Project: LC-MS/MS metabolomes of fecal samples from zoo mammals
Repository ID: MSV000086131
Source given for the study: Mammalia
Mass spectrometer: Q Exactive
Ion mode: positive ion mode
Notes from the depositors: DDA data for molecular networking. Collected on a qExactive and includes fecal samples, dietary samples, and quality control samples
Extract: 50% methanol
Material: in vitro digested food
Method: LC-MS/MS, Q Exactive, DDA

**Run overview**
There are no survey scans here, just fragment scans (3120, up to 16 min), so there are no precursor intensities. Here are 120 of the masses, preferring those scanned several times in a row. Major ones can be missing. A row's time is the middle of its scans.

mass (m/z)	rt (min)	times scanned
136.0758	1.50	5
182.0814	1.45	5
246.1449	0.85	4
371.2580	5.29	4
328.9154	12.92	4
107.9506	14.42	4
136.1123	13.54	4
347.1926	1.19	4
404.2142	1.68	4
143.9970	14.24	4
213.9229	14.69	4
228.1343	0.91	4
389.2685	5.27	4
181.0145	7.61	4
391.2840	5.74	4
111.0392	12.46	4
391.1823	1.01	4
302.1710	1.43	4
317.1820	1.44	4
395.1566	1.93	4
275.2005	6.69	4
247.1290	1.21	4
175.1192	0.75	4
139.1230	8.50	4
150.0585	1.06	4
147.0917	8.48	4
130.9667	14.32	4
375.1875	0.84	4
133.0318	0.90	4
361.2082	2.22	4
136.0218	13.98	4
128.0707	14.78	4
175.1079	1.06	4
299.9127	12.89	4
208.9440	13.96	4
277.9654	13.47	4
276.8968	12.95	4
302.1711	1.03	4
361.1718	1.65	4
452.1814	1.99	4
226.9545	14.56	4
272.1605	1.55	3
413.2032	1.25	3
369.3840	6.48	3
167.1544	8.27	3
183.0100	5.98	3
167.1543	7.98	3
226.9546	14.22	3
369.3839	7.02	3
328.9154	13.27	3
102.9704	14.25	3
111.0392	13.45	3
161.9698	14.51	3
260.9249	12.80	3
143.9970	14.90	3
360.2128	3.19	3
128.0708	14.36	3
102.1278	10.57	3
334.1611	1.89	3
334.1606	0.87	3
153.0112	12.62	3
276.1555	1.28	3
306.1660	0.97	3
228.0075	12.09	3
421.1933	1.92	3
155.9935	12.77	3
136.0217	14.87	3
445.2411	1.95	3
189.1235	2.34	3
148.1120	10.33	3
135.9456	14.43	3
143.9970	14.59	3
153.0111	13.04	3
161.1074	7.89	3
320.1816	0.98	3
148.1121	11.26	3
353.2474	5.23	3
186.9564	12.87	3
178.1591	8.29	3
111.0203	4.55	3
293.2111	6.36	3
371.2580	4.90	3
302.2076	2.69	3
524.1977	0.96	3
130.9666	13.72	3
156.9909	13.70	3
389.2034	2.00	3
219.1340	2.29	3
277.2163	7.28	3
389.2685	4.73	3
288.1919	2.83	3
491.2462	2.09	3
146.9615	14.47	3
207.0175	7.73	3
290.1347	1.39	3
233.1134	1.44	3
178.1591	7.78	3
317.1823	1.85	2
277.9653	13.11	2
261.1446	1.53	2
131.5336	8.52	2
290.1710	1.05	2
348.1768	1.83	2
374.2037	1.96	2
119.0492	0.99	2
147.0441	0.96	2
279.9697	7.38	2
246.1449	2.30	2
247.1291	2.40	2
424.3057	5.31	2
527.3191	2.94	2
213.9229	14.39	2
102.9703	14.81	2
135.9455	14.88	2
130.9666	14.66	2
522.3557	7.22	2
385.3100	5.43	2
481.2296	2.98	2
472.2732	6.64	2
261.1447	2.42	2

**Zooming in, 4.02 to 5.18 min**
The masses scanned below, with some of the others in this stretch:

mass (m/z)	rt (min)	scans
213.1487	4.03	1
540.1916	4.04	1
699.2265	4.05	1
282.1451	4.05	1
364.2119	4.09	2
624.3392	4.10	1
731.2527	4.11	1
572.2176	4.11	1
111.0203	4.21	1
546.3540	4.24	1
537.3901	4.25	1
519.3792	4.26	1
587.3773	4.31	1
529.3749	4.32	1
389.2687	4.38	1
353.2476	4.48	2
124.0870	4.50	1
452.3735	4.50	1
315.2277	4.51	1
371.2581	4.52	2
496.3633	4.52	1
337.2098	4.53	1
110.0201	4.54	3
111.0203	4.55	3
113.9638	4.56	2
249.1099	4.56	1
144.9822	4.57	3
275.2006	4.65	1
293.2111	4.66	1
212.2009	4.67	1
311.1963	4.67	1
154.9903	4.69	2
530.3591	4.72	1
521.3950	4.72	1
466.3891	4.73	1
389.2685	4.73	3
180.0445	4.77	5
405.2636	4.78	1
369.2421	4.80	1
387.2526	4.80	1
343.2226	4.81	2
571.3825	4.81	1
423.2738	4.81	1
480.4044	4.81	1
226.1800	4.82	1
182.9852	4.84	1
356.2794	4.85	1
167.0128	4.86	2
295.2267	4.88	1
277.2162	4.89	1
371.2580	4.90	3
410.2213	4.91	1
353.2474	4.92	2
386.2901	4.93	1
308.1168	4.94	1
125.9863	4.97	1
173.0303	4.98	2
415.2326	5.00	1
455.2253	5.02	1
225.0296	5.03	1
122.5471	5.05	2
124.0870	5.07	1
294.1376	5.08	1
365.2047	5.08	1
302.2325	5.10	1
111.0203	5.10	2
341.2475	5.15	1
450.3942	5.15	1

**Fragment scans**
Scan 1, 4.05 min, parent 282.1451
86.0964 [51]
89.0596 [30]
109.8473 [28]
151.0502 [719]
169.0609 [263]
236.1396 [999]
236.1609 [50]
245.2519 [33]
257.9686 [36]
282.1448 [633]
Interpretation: Ion C13H20N3O4+, likely [M+H]+ of C13H19N3O4; structure open. Estimated probability 0.95. Class: Carboxylic acids and derivatives.
Candidates for C13H19N3O4 [M+H]+, with the chance of each:
- CCC(C)C(NC(=O)c1cc(N)cc(N)c1O)C(=O)O (in silico) 0.12
- something else 0.88
Fragment ions:
- 86.0964 C5H12N+
- 151.0502 C7H7N2O2+
- 169.0609 C7H9N2O3+
- 236.1396 C12H18N3O2+ (loss of CH2O2)
- 282.1448 C13H20N3O4+ (precursor)

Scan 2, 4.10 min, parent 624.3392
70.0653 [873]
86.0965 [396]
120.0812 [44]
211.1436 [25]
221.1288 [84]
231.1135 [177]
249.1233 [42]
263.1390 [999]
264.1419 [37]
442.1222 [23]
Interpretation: Best ion formula, uncertain: C33H46N5O7+. Estimated probability 0.77.
Fragment ions:
- 70.0653 C4H8N+
- 86.0965 C5H12N+
- 120.0812 C8H10N+
- 221.1288 C12H17N2O2+
- 231.1135 C13H15N2O2+
- 249.1233 C13H17N2O3+
- 263.1390 C14H19N2O3+

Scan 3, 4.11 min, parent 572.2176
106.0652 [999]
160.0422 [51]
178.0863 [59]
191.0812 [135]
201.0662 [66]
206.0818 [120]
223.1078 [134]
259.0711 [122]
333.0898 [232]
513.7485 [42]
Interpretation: Ion C27H34N5O7S+, likely [M+H]+ of C27H33N5O7S; structure open. Estimated probability 0.95.
Fragment ions:
- 106.0652 C7H8N+
- 160.0422 C6H10NO2S+
- 178.0863 C10H12NO2+
- 191.0812 C10H11N2O2+
- 206.0818 C11H12NO3+
- 223.1078 C11H15N2O3+
- 333.0898 C16H17N2O4S+

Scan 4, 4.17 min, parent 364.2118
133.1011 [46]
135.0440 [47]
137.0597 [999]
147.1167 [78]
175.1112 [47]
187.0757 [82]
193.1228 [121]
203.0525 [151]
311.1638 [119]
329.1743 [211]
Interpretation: Best ion formula, uncertain: C20H30NO5+. Estimated probability 0.85.
Fragment ions:
- 133.1011 C10H13+
- 135.0440 C8H7O2+
- 137.0597 C8H9O2+
- 147.1167 C11H15+
- 175.1112 C12H15O+
- 187.0757 C12H11O2+
- 193.1228 C12H17O2+
- 311.1638 C20H23O3+ (loss of 2 H2O + NH3)
- 329.1743 C20H25O4+ (loss of H2O + NH3)

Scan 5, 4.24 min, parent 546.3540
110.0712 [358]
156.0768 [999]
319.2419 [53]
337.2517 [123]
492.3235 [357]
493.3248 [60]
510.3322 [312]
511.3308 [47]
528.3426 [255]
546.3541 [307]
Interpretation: Ion C30H48N3O6+, likely [M+H]+ of C30H47N3O6; structure open. Estimated probability 0.96. Class: Steroids and steroid derivatives.
Candidates for C30H47N3O6 [M+H]+, with the chance of each:
- His-CA, CC(CCC(=O)NC(Cc1cnc[nH]1)C(=O)O)C1CCC2C3C(O)CC4CC(O)CCC4(C)C3CC(O)C12C 0.14
- His-bMCA, CC(CCC(=O)NC(Cc1cnc[nH]1)C(=O)O)C1CCC2C3C(O)C(O)C4CC(O)CCC4(C)C3CCC12C (in silico) 0.08
- something else 0.78
Fragment ions:
- 110.0712 C5H8N3+
- 156.0768 C6H10N3O2+
- 319.2419 C24H31+
- 492.3235 C30H42N3O3+ (loss of 3 H2O)
- 510.3322 C30H44N3O4+ (loss of 2 H2O)
- 528.3426 C30H46N3O5+ (loss of H2O)
- 546.3541 C30H48N3O6+ (precursor)

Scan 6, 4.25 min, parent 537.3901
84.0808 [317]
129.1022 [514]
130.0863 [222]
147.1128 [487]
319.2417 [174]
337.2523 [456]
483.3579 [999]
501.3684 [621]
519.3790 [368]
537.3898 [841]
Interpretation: Lys-CA, C30H52N2O6, [M+H]+, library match (level 2). SMILES C12CC(O)C3(C)C(C(C)CCC(=O)NC(CCCCN)C(=O)O)CCC3C1C(O)CC1CC(O)CCC12C.
Fragment ions:
- 84.0808 C5H10N+
- 129.1022 C6H13N2O+
- 130.0863 C6H12NO2+
- 147.1128 C6H15N2O2+
- 483.3579 C30H47N2O3+ (loss of 3 H2O)
- 501.3684 C30H49N2O4+ (loss of 2 H2O)
- 519.3790 C30H51N2O5+ (loss of H2O)
- 537.3898 C30H53N2O6+ (precursor)

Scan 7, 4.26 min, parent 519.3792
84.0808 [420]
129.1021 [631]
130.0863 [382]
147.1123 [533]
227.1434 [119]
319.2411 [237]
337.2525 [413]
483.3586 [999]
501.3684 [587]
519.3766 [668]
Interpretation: Comes out with scan 6, and together they fit one molecule, C30H52N2O6, as [M+H]+ there and [M+H-H2O]+ here. The ion is then C30H51N2O5+.
Fragment ions:
- 84.0808 C5H10N+
- 129.1021 C6H13N2O+
- 130.0863 C6H12NO2+
- 147.1123 C6H15N2O2+
- 227.1434 C16H19O+
- 483.3586 C30H47N2O3+ (loss of 2 H2O)
- 501.3684 C30H49N2O4+ (loss of H2O)
- 519.3766 C30H51N2O5+ (precursor)

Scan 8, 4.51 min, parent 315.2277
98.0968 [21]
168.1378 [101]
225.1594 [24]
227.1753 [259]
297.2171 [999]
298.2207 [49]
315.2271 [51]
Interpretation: Ion C16H31N2O4+, likely [M+H]+ of C16H30N2O4; structure open. Estimated probability 0.72.
Fragment ions:
- 168.1378 C10H18NO+
- 227.1753 C12H23N2O2+ (loss of C4H8O2)
- 297.2171 C16H29N2O3+ (loss of H2O)
- 315.2271 C16H31N2O4+ (precursor)

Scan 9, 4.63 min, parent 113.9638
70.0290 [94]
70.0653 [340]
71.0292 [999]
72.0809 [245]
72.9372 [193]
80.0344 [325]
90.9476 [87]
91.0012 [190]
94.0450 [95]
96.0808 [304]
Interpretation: Not annotated.

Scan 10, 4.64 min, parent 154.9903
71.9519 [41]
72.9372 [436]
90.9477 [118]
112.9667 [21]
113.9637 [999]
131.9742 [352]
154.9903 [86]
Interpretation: Likely inorganic or metal-containing ion. Estimated probability 0.80.

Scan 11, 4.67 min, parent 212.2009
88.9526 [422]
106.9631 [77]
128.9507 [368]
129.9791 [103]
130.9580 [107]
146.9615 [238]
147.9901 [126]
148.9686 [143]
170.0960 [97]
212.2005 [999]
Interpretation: Best ion formula, uncertain: C13H26NO+. The call may need more than this one scan. Much of the strong signal is not assigned to this ion.

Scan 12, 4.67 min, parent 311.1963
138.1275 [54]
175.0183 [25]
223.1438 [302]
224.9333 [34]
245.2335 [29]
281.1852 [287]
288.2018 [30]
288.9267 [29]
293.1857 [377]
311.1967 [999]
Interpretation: Ion C16H27N2O4+, likely [M+H]+ of C16H26N2O4; structure open. Estimated probability 0.88.
Fragment ions:
- 138.1275 C9H16N+
- 223.1438 C12H19N2O2+ (loss of C4H8O2)
- 281.1852 C15H25N2O3+ (loss of CH2O)
- 293.1857 C16H25N2O3+ (loss of H2O)
- 311.1967 C16H27N2O4+ (precursor)

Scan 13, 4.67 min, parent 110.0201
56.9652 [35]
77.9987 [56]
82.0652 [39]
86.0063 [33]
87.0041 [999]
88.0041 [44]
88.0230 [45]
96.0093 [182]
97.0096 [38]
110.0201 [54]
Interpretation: Likely inorganic or metal-containing ion. This scan alone may not settle the call. Estimated probability 0.90.

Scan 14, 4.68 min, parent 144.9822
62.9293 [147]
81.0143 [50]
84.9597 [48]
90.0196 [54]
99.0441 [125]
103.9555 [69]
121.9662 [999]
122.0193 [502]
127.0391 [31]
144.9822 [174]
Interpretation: Likely inorganic or metal-containing ion. This scan alone may not settle the call. Estimated probability 0.78.

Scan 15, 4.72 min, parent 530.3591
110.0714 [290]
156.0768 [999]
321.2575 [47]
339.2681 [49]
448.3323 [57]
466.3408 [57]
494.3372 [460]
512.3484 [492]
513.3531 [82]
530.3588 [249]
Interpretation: [M+H]+ of His-DCA (C30H47N3O5); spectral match. CC(CCC(=O)NC(Cc1c[nH]cn1)C(=O)O)C1CCC2C3CCC4CC(O)CCC4(C)C3CC(O)C12C Ambiguous: His-HDCA (CC(CCC(=O)NC(Cc1c[nH]cn1)C(=O)O)C1CCC2C3CC(O)C4CC(O)CCC4(C)C3CCC12C) fits too.
Fragment ions:
- 110.0714 C5H8N3+
- 156.0768 C6H10N3O2+
- 321.2575 C24H33+
- 339.2681 C24H35O+
- 448.3323 C29H42N3O+
- 494.3372 C30H44N3O3+ (loss of 2 H2O)
- 512.3484 C30H46N3O4+ (loss of H2O)
- 530.3588 C30H48N3O5+ (precursor)

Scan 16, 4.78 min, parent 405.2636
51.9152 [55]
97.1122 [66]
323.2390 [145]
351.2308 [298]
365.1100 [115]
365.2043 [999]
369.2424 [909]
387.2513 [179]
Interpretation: Ion C24H37O5+, likely [M+H]+ of C24H36O5; structure open.

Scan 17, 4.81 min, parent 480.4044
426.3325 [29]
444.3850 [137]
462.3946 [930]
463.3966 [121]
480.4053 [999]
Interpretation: Best ion formula, uncertain: C29H54NO4+. Estimated probability 0.65.
Fragment ions:
- 444.3850 C29H50NO2+ (loss of 2 H2O)
- 462.3946 C29H52NO3+ (loss of H2O)
- 480.4053 C29H54NO4+ (precursor)

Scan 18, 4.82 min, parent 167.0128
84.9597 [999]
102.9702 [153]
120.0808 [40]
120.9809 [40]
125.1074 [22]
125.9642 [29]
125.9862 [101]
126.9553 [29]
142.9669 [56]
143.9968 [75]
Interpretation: Likely inorganic or metal-containing ion. Estimated probability 0.80.

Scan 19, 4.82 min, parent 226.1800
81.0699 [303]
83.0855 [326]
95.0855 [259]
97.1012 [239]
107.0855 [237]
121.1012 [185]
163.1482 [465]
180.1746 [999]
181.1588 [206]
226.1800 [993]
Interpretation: The ion is C13H24NO2+. Estimated probability 1.00.
Candidates, with the chance of each:
- 13-amino-13-oxotridecanoic acid, NC(=O)CCCCCCCCCCCC(=O)O as [M+H-H2O]+ (in silico) 0.09
- azacyclotetradecane-2,14-dione, O=C1CCCCCCCCCCCC(=O)N1 as [M+H]+ 0.03
- 12-(methylamino)-12-oxododecanoic acid, CNC(=O)CCCCCCCCCCC(=O)O as [M+H-H2O]+ 0.03
- something else 0.85
Fragment ions:
- 81.0699 C6H9+
- 83.0855 C6H11+
- 95.0855 C7H11+
- 97.1012 C7H13+
- 107.0855 C8H11+
- 121.1012 C9H13+
- 163.1482 C12H19+ (loss of CH5NO2)
- 180.1746 C12H22N+ (loss of CH2O2)
- 181.1588 C12H21O+ (loss of CH3NO)
- 226.1800 C13H24NO2+ (precursor)

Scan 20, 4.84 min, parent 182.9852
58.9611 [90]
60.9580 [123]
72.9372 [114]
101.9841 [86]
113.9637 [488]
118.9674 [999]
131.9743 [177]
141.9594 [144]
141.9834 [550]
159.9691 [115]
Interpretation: Likely inorganic or metal-containing ion. Estimated probability 0.80.

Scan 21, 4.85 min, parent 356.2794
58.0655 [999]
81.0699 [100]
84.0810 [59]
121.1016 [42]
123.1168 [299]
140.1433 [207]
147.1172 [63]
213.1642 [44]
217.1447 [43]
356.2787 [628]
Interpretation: Ion C20H38NO4+, likely [M+H]+ of C20H37NO4; structure open. Estimated probability 0.97. Class: Fatty Acyls.
Candidates for C20H37NO4 [M+H]+, with the chance of each:
- COC(=O)CCCCCCCCC(=O)OC1CC(C)(C)NC(C)(C)C1 (in silico) 0.11
- CCC(C)(CC(C)(C)C(=O)OC)C(=O)OC1CC(C)(C)NC(C)(C)C1 0.03
- something else 0.86
Fragment ions:
- 58.0655 C3H8N+
- 81.0699 C6H9+
- 84.0810 C5H10N+
- 121.1016 C9H13+
- 123.1168 C9H15+
- 140.1433 C9H18N+
- 147.1172 C11H15+
- 356.2787 C20H38NO4+ (precursor)

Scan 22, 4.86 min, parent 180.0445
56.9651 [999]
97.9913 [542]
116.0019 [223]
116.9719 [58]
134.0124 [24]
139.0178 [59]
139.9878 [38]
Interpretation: Reads as calcium adduct ion (CaC6H10N3O+). Estimated probability 0.94.

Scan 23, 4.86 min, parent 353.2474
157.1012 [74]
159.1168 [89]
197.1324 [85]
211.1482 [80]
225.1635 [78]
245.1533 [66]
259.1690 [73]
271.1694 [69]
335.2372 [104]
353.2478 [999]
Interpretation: The ion is C24H33O2+. Estimated probability 0.99. Class: Steroids and steroid derivatives.
Fragment ions:
- 157.1012 C12H13+
- 159.1168 C12H15+
- 197.1324 C15H17+
- 211.1482 C16H19+
- 225.1635 C17H21+
- 245.1533 C16H21O2+
- 259.1690 C17H23O2+ (loss of C7H10)
- 271.1694 C18H23O2+ (loss of C6H10)
- 335.2372 C24H31O+ (loss of H2O)
- 353.2478 C24H33O2+ (precursor)

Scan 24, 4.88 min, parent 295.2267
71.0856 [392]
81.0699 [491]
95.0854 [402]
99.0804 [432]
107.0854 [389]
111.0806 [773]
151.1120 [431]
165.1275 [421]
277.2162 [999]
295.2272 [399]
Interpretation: The ion is C18H31O3+. Estimated probability 1.00.
Fragment ions:
- 71.0856 C5H11+
- 81.0699 C6H9+
- 95.0854 C7H11+
- 99.0804 C6H11O+
- 107.0854 C8H11+
- 111.0806 C7H11O+
- 151.1120 C10H15O+
- 165.1275 C11H17O+
- 277.2162 C18H29O2+ (loss of H2O)
- 295.2272 C18H31O3+ (precursor)

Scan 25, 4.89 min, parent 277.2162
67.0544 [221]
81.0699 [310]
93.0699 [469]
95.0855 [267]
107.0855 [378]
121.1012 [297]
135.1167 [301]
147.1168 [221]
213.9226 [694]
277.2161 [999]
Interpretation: The ion is C18H29O2+. Estimated probability 1.00.
Fragment ions:
- 67.0544 C5H7+
- 81.0699 C6H9+
- 93.0699 C7H9+
- 95.0855 C7H11+
- 107.0855 C8H11+
- 121.1012 C9H13+
- 135.1167 C10H15+
- 147.1168 C11H15+
- 277.2161 C18H29O2+ (precursor)

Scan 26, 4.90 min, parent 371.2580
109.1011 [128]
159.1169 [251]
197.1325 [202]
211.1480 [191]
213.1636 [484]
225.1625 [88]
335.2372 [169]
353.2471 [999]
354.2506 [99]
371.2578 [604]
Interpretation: The ion is C24H35O3+. Estimated probability 1.00. Class: Steroids and steroid derivatives.
Fragment ions:
- 109.1011 C8H13+
- 159.1169 C12H15+
- 197.1325 C15H17+
- 211.1480 C16H19+
- 213.1636 C16H21+
- 335.2372 C24H31O+ (loss of 2 H2O)
- 353.2471 C24H33O2+ (loss of H2O)
- 371.2578 C24H35O3+ (precursor)

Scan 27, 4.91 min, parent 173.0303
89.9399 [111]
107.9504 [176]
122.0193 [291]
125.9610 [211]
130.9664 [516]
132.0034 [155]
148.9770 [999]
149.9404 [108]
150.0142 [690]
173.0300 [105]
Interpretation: Likely inorganic or metal-containing ion. Estimated probability 0.80.

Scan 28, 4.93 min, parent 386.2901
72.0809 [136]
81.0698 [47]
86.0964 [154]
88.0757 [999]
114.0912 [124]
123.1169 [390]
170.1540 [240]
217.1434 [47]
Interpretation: [M+H]+ of C21H39NO5; a weak lead is COC(=O)CCCCCCCCC(=O)OC1CC(C)(C)N(OC)C(C)(C)C1 or something close to it. Estimated probability 0.52. Class: Fatty Acyls.
Fragment ions:
- 72.0809 C4H10N+
- 81.0698 C6H9+
- 86.0964 C5H12N+
- 88.0757 C4H10NO+
- 114.0912 C6H12NO+
- 123.1169 C9H15+
- 170.1540 C10H20NO+
- 217.1434 C11H21O4+

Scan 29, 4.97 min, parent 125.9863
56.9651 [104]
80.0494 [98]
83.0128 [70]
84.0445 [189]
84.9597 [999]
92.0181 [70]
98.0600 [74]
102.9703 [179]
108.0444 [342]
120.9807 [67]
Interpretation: Reads as calcium adduct ion (CaC3H4NO2+). Estimated probability 0.65.

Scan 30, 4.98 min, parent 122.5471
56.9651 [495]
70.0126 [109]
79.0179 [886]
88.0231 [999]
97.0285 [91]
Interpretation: Not annotated.

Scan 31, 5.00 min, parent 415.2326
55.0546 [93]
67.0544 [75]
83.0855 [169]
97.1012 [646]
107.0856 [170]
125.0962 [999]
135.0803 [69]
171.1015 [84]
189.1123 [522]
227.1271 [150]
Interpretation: The ion is C21H35O8+. Estimated probability 0.94.
Fragment ions:
- 55.0546 C4H7+
- 67.0544 C5H7+
- 83.0855 C6H11+
- 97.1012 C7H13+
- 107.0856 C8H11+
- 125.0962 C8H13O+
- 135.0803 C9H11O+
- 171.1015 C9H15O3+
- 189.1123 C9H17O4+
- 227.1271 C12H19O4+

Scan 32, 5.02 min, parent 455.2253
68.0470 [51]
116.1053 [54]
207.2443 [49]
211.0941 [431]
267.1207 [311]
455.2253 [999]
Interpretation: Best ion formula, uncertain: C21H36NaO9+. Estimated probability 0.90.
Fragment ions:
- 211.0941 C9H16NaO4+
- 267.1207 C12H20NaO5+
- 455.2253 C21H36NaO9+ (precursor)

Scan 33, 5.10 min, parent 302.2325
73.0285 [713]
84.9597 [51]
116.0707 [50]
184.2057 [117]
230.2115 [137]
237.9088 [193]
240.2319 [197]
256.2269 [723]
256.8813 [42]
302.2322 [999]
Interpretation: Best ion formula, uncertain: C16H32NO4+. Estimated probability 0.89.
Fragment ions:
- 73.0285 C3H5O2+
- 116.0707 C5H10NO2+
- 184.2057 C12H26N+
- 230.2115 C13H28NO2+ (loss of C3H4O2)
- 240.2319 C15H30NO+ (loss of CH2O3)
- 256.2269 C15H30NO2+ (loss of CH2O2)
- 302.2322 C16H32NO4+ (precursor)

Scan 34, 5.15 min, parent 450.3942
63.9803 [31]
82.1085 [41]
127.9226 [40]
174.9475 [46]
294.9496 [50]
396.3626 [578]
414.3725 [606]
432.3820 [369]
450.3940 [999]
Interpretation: Ion C28H52NO3+, likely [M+H]+ of C28H51NO3; structure open. Estimated probability 0.97. Class: Steroids and steroid derivatives.
Fragment ions:
- 396.3626 C28H46N+ (loss of 3 H2O)
- 414.3725 C28H48NO+ (loss of 2 H2O)
- 450.3940 C28H52NO3+ (precursor)

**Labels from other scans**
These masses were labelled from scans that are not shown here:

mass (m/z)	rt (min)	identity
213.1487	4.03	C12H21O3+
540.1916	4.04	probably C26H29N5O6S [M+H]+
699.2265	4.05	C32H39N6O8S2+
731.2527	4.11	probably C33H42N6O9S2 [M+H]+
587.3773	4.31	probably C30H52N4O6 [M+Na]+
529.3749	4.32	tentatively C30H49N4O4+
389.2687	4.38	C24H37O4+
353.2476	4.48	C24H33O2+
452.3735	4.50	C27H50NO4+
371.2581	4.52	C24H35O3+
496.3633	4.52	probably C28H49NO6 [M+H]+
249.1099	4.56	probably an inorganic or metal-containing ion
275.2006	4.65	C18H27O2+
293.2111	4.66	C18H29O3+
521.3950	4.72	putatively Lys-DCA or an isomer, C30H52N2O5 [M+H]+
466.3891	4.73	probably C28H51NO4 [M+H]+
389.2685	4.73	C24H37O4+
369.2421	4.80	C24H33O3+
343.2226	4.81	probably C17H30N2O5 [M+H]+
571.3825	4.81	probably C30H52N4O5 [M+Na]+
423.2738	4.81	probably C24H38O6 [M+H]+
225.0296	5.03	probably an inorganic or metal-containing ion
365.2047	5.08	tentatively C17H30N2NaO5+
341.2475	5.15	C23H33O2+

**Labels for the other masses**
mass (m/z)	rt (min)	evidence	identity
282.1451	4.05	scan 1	probably C13H19N3O4 [M+H]+
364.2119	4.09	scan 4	tentatively C20H30NO5+
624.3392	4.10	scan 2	tentatively C33H46N5O7+
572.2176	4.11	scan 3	probably C27H33N5O7S [M+H]+
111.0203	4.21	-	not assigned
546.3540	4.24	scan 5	probably C30H47N3O6 [M+H]+
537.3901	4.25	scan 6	putatively Lys-CA, C30H52N2O6 [M+H]+
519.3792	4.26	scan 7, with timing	probably [M+H-H2O]+ of the molecule that gives 537.3901 (putatively Lys-CA)
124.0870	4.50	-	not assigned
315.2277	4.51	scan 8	probably C16H30N2O4 [M+H]+
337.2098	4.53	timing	probably [M+Na]+ of the molecule that gives 315.2277 (C16H30N2O4)
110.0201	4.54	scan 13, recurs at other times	probably an inorganic or metal-containing ion (perhaps background, or a peak's tail)
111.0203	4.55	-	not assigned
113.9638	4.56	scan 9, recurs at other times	not assigned (perhaps background, or a peak's tail)
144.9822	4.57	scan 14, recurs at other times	probably an inorganic or metal-containing ion (perhaps background, or a peak's tail)
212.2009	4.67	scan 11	tentatively C13H26NO+ (the spectrum may be mixed)
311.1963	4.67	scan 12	probably C16H26N2O4 [M+H]+
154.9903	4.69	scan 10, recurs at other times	probably an inorganic or metal-containing ion (perhaps background, or a peak's tail)
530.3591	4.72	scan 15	putatively His-DCA or an isomer, C30H47N3O5 [M+H]+
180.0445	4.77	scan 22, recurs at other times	probably a calcium adduct ion (perhaps background, or a peak's tail)
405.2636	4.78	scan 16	probably C24H36O5 [M+H]+
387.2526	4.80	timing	probably [M+H-2H2O]+ of the molecule that gives 423.2738 (C24H38O6)
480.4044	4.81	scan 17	tentatively C29H54NO4+
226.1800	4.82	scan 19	C13H24NO2+
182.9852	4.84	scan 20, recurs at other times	probably an inorganic or metal-containing ion (perhaps background, or a peak's tail)
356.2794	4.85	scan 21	probably C20H37NO4 [M+H]+
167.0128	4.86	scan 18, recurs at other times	probably an inorganic or metal-containing ion (perhaps background, or a peak's tail)
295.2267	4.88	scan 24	C18H31O3+
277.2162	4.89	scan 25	C18H29O2+
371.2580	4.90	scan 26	C24H35O3+
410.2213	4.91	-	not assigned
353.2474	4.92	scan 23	C24H33O2+
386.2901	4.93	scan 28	tentatively COC(=O)CCCCCCCCC(=O)OC1CC(C)(C)N(OC)C(C)(C)C1 or an isomer, C21H39NO5 [M+H]+, usually a lab contaminant
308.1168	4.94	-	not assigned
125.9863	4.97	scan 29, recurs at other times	probably a calcium adduct ion (perhaps background, or a peak's tail)
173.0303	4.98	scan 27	probably an inorganic or metal-containing ion
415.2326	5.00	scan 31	C21H35O8+
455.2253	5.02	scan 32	tentatively C21H36NaO9+
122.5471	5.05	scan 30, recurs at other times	not assigned (perhaps background, or a peak's tail)
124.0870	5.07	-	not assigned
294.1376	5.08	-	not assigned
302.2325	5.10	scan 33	tentatively C16H32NO4+
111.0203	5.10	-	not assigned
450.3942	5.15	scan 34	probably C28H51NO3 [M+H]+

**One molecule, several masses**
- At 4.25 min, 2 masses probably come from one molecule, putatively Lys-CA (C30H52N2O6): 537.3901 [M+H]+ and 519.3792 [M+H-H2O]+.
- At 4.51 min, 2 masses probably come from one molecule, C16H30N2O4: 315.2277 [M+H]+ and 337.2098 [M+Na]+.
- At 4.81 min, 2 masses probably come from one molecule, C24H38O6: 423.2738 [M+H]+ and 387.2526 [M+H-2H2O]+.